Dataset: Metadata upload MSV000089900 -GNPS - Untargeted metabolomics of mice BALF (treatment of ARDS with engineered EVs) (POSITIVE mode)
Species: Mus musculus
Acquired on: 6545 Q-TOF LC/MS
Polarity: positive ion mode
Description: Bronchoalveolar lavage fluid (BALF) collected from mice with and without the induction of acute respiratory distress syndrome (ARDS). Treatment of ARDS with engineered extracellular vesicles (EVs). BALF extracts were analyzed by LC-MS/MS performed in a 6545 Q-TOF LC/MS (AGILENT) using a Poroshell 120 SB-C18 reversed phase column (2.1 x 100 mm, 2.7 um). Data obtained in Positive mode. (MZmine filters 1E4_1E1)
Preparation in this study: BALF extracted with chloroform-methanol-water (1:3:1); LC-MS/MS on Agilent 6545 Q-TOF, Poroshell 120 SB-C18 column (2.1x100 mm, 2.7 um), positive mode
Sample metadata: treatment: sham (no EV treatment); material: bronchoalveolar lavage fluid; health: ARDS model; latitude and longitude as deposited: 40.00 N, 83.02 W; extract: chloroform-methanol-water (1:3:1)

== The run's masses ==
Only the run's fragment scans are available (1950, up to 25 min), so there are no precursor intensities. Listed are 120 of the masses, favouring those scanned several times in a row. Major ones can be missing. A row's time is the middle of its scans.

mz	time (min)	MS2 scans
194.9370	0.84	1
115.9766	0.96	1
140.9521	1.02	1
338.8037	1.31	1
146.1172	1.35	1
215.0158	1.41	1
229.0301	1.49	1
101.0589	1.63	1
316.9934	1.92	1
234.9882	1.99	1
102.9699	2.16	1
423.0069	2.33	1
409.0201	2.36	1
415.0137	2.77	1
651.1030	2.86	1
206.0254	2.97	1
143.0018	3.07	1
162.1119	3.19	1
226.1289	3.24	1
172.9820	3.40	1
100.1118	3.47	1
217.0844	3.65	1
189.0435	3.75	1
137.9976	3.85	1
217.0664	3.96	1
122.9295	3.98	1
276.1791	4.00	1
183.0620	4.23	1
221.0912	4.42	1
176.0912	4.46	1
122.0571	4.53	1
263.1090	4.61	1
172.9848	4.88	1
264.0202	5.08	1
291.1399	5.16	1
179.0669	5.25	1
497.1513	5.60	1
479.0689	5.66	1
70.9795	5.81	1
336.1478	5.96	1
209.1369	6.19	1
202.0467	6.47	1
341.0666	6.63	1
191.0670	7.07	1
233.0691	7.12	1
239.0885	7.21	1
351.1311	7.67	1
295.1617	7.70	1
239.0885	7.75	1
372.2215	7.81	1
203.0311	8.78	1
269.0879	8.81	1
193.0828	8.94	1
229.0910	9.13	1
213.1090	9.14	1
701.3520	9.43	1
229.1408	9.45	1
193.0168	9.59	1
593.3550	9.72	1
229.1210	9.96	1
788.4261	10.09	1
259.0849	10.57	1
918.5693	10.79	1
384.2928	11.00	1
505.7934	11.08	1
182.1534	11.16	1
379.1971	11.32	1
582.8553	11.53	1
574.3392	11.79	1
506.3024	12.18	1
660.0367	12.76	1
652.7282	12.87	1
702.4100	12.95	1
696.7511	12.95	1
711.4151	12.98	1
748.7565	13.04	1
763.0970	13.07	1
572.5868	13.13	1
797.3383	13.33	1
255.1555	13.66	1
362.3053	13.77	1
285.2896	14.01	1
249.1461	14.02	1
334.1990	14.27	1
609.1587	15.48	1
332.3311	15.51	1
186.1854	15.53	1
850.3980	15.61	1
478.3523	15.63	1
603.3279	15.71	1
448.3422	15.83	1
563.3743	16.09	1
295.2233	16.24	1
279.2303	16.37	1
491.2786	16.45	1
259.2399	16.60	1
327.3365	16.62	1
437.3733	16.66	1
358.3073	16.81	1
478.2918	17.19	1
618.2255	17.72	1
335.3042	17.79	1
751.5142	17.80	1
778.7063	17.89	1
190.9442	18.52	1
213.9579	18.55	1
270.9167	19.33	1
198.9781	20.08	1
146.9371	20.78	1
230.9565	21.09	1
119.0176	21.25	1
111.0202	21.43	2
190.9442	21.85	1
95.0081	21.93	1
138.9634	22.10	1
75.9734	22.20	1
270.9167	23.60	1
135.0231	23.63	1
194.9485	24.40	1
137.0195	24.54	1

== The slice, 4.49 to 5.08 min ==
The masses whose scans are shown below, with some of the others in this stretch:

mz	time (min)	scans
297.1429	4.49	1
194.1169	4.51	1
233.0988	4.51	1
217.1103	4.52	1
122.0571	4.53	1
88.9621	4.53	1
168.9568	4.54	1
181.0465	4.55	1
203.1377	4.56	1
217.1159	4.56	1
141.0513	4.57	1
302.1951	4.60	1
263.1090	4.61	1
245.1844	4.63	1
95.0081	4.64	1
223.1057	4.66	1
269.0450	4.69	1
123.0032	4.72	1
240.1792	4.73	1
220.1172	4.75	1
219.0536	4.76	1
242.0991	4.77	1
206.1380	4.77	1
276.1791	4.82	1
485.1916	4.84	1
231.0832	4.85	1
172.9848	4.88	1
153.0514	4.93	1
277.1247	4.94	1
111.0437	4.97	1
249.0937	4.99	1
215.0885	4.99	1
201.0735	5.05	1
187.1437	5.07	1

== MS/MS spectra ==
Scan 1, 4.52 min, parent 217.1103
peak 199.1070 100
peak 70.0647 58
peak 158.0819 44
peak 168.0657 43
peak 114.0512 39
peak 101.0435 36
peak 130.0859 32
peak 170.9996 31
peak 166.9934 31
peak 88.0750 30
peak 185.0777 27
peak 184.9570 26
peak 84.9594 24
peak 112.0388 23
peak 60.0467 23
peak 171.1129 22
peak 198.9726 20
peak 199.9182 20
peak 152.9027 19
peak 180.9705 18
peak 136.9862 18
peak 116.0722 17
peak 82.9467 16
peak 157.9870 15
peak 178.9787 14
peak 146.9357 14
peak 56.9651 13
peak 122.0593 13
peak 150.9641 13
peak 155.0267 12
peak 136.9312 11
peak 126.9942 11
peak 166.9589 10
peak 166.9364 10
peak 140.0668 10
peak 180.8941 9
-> No confident formula. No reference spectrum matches.

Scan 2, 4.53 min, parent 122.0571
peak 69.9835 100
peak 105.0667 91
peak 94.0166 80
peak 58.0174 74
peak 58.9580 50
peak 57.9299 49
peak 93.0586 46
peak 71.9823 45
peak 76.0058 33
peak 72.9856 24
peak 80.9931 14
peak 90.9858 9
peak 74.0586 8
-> Best ion formula, uncertain: C5H9NNaO+. Another ion of the same compound would help confirm this. Much of the strong signal is not assigned to this ion.

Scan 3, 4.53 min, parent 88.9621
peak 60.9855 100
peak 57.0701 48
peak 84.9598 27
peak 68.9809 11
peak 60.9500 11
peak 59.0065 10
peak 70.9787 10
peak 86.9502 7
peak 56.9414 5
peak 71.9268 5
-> Reads as inorganic or metal-containing ion. Estimated probability 0.80.

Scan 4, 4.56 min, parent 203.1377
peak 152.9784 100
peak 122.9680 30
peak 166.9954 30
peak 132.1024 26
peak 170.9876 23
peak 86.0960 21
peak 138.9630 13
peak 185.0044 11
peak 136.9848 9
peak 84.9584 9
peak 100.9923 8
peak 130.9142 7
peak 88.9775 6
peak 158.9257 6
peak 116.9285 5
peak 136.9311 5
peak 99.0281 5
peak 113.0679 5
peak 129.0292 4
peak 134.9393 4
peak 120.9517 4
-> The ion is C9H19N2O3+. This scan alone may not settle the call. Much of the strong signal is not assigned to this ion.

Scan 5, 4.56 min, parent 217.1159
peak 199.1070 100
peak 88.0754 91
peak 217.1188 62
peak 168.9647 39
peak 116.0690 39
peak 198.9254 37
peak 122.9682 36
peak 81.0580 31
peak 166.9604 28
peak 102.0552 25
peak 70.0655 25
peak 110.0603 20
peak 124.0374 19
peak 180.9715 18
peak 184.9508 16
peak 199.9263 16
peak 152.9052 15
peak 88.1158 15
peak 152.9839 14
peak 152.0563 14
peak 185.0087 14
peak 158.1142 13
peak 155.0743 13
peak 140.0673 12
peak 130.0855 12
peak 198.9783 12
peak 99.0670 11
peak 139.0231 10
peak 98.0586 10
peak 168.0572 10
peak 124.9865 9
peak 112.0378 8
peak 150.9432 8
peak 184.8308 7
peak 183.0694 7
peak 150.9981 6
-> No confident formula. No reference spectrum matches.

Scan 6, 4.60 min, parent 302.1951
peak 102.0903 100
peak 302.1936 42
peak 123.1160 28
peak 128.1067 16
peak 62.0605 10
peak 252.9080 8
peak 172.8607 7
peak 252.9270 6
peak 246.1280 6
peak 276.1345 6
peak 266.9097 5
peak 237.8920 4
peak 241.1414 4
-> Likely formula C15H27NO5 ([M+H]+, ion C15H28NO5+). Estimated probability 0.79.
Possible structures for C15H27NO5 [M+H]+ (probability):
  CC1(C)CC(OC(=O)CCC(=O)O)CC(C)(C)N1CCO 15%
  CCON1C(C)(C)CC(OC(=O)CCC(=O)O)CC1(C)C 4%
  not listed 81%
Peak formulas, by exact mass:
  62.0605 C2H8NO+
  102.0903 C5H12NO+
  123.1160 C9H15+ (C6H13NO5 lost)
  128.1067 C7H14NO+ (C8H14O4 lost)
  241.1414 C13H21O4+ (C2H7NO lost)
  302.1936 precursor

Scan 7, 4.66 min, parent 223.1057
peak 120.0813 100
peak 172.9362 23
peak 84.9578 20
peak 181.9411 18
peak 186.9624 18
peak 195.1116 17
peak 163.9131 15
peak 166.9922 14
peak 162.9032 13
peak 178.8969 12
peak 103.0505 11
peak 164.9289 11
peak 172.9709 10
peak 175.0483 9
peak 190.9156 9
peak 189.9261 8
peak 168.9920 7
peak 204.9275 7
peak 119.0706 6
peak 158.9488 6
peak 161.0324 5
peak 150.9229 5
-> Neutral losses: CO to 195.1116. No confident formula. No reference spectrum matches.

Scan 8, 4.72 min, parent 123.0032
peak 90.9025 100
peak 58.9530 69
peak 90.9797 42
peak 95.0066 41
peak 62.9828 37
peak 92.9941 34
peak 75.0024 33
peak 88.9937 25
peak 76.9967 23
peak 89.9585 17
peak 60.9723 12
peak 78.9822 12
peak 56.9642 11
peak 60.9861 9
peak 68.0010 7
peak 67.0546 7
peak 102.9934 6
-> Reads as inorganic or metal-containing ion. This scan alone may not settle the call. Estimated probability 0.76.

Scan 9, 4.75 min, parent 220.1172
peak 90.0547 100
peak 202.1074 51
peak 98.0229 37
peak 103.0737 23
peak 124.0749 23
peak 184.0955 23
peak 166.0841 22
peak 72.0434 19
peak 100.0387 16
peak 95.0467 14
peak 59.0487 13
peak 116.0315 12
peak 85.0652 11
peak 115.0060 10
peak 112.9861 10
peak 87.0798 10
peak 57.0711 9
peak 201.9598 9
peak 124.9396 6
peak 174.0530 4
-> Tentative: pantothenic acid (C9H17NO5, [M+H]+), CC(C)(CO)C(O)C(=O)NCCC(=O)O, or a close isomer. Class: Organic oxygen compounds / Organooxygen compounds.
Peak formulas, by exact mass:
  59.0487 C3H7O+ (C6H11NO4 lost)
  72.0434 C3H6NO+ (C6H12O4 lost)
  85.0652 C5H9O+ (C4H9NO4 lost)
  87.0798 C5H11O+ (C4H7NO4 lost)
  90.0547 C3H8NO2+ (C6H10O3 lost)
  98.0229 C4H4NO2+
  100.0387 C4H6NO2+ (C5H12O3 lost)
  124.0749 C7H10NO+
  184.0955 C9H14NO3+ (2 H2O lost)
  202.1074 C9H16NO4+ (H2O lost)

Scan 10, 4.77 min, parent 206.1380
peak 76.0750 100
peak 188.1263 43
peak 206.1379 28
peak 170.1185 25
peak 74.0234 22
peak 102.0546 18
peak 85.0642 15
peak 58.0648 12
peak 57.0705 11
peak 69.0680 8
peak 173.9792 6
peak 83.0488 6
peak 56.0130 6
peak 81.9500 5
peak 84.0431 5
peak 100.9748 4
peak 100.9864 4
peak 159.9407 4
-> Neutral formula C9H19NO4 ([M+H]+); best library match Dexpanthenol, SMILES C(=O)(NCCCO)C(O)C(C)(C)CO. (Fatty Acyls).
Peak formulas, by exact mass:
  56.0130 C2H2NO+
  57.0705 C4H9+ (C5H11NO4 lost)
  58.0648 C3H8N+ (C6H12O4 lost)
  74.0234 C2H4NO2+ (C7H16O2 lost)
  76.0750 C3H10NO+ (C6H10O3 lost)
  84.0431 C4H6NO+
  85.0642 C5H9O+ (C4H11NO3 lost)
  102.0546 C4H8NO2+ (*C(=O)NCCCO)
  188.1263 C9H18NO3+ (H2O lost)
  206.1379 precursor

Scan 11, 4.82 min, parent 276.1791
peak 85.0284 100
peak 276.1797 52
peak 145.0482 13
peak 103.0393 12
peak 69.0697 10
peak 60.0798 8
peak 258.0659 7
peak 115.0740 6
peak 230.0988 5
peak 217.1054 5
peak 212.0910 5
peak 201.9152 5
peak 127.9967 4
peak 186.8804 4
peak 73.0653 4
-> Fragments are those of a acylcarnitine. Mass fits CAR 6:0;O, C13H25NO5, as [M+H]+.
Peak formulas, by exact mass:
  60.0798 C3H10N+
  69.0697 C5H9+
  73.0653 C4H9O+
  85.0284 C4H5O2+ (C9H21NO3 lost)
  103.0393 C4H7O3+ (C9H19NO2 lost)
  115.0740 C6H11O2+ (C7H15NO3 lost)
  145.0482 C6H9O4+ (C7H17NO lost)
  217.1054 C10H17O5+ (C3H9N lost)
  276.1797 precursor

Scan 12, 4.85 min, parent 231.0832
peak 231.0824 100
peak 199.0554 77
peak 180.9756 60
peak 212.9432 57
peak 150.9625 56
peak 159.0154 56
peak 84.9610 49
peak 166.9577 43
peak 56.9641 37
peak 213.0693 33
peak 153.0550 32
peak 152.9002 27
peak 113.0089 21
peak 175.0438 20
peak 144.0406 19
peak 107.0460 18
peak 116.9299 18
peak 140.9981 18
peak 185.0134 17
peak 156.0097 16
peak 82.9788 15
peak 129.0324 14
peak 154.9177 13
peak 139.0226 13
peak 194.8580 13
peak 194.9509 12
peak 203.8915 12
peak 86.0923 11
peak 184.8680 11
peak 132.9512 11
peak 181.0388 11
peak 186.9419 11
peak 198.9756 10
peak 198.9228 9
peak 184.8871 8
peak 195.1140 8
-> No confident formula. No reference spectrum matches.

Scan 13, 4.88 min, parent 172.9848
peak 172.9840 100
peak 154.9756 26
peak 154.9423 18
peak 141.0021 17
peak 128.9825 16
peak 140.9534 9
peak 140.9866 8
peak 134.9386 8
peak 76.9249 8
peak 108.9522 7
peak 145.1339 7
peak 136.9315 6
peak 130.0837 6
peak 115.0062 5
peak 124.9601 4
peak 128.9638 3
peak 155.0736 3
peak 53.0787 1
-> Reads as inorganic or metal-containing ion. This scan alone may not settle the call. Estimated probability 0.78.

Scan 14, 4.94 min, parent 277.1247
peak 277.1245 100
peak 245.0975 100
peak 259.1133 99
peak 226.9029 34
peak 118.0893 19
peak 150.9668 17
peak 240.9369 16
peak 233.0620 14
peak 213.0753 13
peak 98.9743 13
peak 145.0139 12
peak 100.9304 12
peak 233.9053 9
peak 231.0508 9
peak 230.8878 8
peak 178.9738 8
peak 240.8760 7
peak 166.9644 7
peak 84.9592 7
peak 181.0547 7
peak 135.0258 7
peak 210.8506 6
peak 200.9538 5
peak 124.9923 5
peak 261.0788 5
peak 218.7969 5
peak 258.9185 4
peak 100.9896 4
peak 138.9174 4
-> Neutral losses: H2O to 259.1133, CH4O to 245.0975. No confident formula. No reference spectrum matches.

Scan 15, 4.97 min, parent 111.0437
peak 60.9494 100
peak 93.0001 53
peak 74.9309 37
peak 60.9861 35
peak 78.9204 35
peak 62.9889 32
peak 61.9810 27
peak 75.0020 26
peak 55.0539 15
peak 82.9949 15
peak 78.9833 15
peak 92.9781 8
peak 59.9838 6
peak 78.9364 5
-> Best ion formula, uncertain: C6H7O2+. Much of the strong signal is not assigned to this ion.

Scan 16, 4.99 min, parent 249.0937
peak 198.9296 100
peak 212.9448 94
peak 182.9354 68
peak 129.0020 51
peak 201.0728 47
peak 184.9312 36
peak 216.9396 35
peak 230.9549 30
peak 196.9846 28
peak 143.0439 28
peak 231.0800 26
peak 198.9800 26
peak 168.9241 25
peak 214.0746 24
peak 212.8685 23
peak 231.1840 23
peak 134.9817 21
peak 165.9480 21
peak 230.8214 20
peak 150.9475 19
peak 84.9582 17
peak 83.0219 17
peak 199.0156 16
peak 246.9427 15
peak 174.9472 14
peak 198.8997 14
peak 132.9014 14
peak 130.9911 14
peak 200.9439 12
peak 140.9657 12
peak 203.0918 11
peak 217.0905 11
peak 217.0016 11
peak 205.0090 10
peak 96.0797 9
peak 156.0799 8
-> No confident formula. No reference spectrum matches.

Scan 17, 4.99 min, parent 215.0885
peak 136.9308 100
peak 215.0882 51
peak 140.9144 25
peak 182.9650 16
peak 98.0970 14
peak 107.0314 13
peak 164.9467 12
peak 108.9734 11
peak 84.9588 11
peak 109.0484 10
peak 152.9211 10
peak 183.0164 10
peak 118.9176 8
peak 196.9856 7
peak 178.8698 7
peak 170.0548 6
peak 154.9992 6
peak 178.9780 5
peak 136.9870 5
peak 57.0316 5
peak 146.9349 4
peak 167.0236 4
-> No confident formula. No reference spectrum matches.

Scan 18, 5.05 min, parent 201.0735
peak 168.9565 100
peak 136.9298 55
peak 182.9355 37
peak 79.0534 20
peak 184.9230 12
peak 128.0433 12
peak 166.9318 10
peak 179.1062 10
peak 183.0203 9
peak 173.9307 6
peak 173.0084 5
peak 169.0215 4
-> Reads as inorganic or metal-containing ion. This scan alone may not settle the call. Estimated probability 0.70.

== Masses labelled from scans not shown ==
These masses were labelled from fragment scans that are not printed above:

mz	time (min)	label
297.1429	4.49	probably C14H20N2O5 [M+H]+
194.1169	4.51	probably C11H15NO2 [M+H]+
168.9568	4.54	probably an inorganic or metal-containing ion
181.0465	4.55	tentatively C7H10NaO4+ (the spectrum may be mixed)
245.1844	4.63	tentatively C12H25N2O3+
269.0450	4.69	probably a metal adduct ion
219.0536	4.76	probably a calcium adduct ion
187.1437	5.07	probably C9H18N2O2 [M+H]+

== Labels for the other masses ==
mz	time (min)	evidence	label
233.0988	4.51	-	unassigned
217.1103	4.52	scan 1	unassigned
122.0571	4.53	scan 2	tentatively C5H9NNaO+ (the spectrum may be mixed)
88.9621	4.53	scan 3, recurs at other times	probably an inorganic or metal-containing ion (perhaps background, or a peak's tail)
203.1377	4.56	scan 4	probably C9H19N2O3+ (the spectrum may be mixed)
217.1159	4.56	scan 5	unassigned
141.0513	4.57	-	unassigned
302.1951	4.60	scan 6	probably C15H27NO5 [M+H]+
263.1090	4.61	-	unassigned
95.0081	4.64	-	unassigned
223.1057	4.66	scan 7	unassigned
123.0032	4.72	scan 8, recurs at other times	probably an inorganic or metal-containing ion (perhaps background, or a peak's tail)
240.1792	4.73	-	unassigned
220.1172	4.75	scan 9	tentatively pantothenic acid or an isomer, C9H17NO5 [M+H]+
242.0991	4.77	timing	probably [M+Na]+ of the molecule that gives 220.1172 (tentatively pantothenic acid or an isomer)
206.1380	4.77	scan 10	putatively Dexpanthenol, C9H19NO4 [M+H]+
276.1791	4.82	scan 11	CAR 6:0;O, C13H25NO5 [M+H]+
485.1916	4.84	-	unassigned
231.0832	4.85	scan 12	unassigned
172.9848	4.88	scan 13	probably an inorganic or metal-containing ion
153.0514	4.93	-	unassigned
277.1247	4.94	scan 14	unassigned
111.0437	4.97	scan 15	tentatively C6H7O2+ (the spectrum may be mixed)
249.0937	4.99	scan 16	unassigned
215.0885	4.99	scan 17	unassigned
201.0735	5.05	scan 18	probably an inorganic or metal-containing ion

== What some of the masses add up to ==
- At 4.75 min, 2 masses probably come from one molecule, tentatively pantothenic acid or an isomer (C9H17NO5): 220.1172 [M+H]+ and 242.0991 [M+Na]+.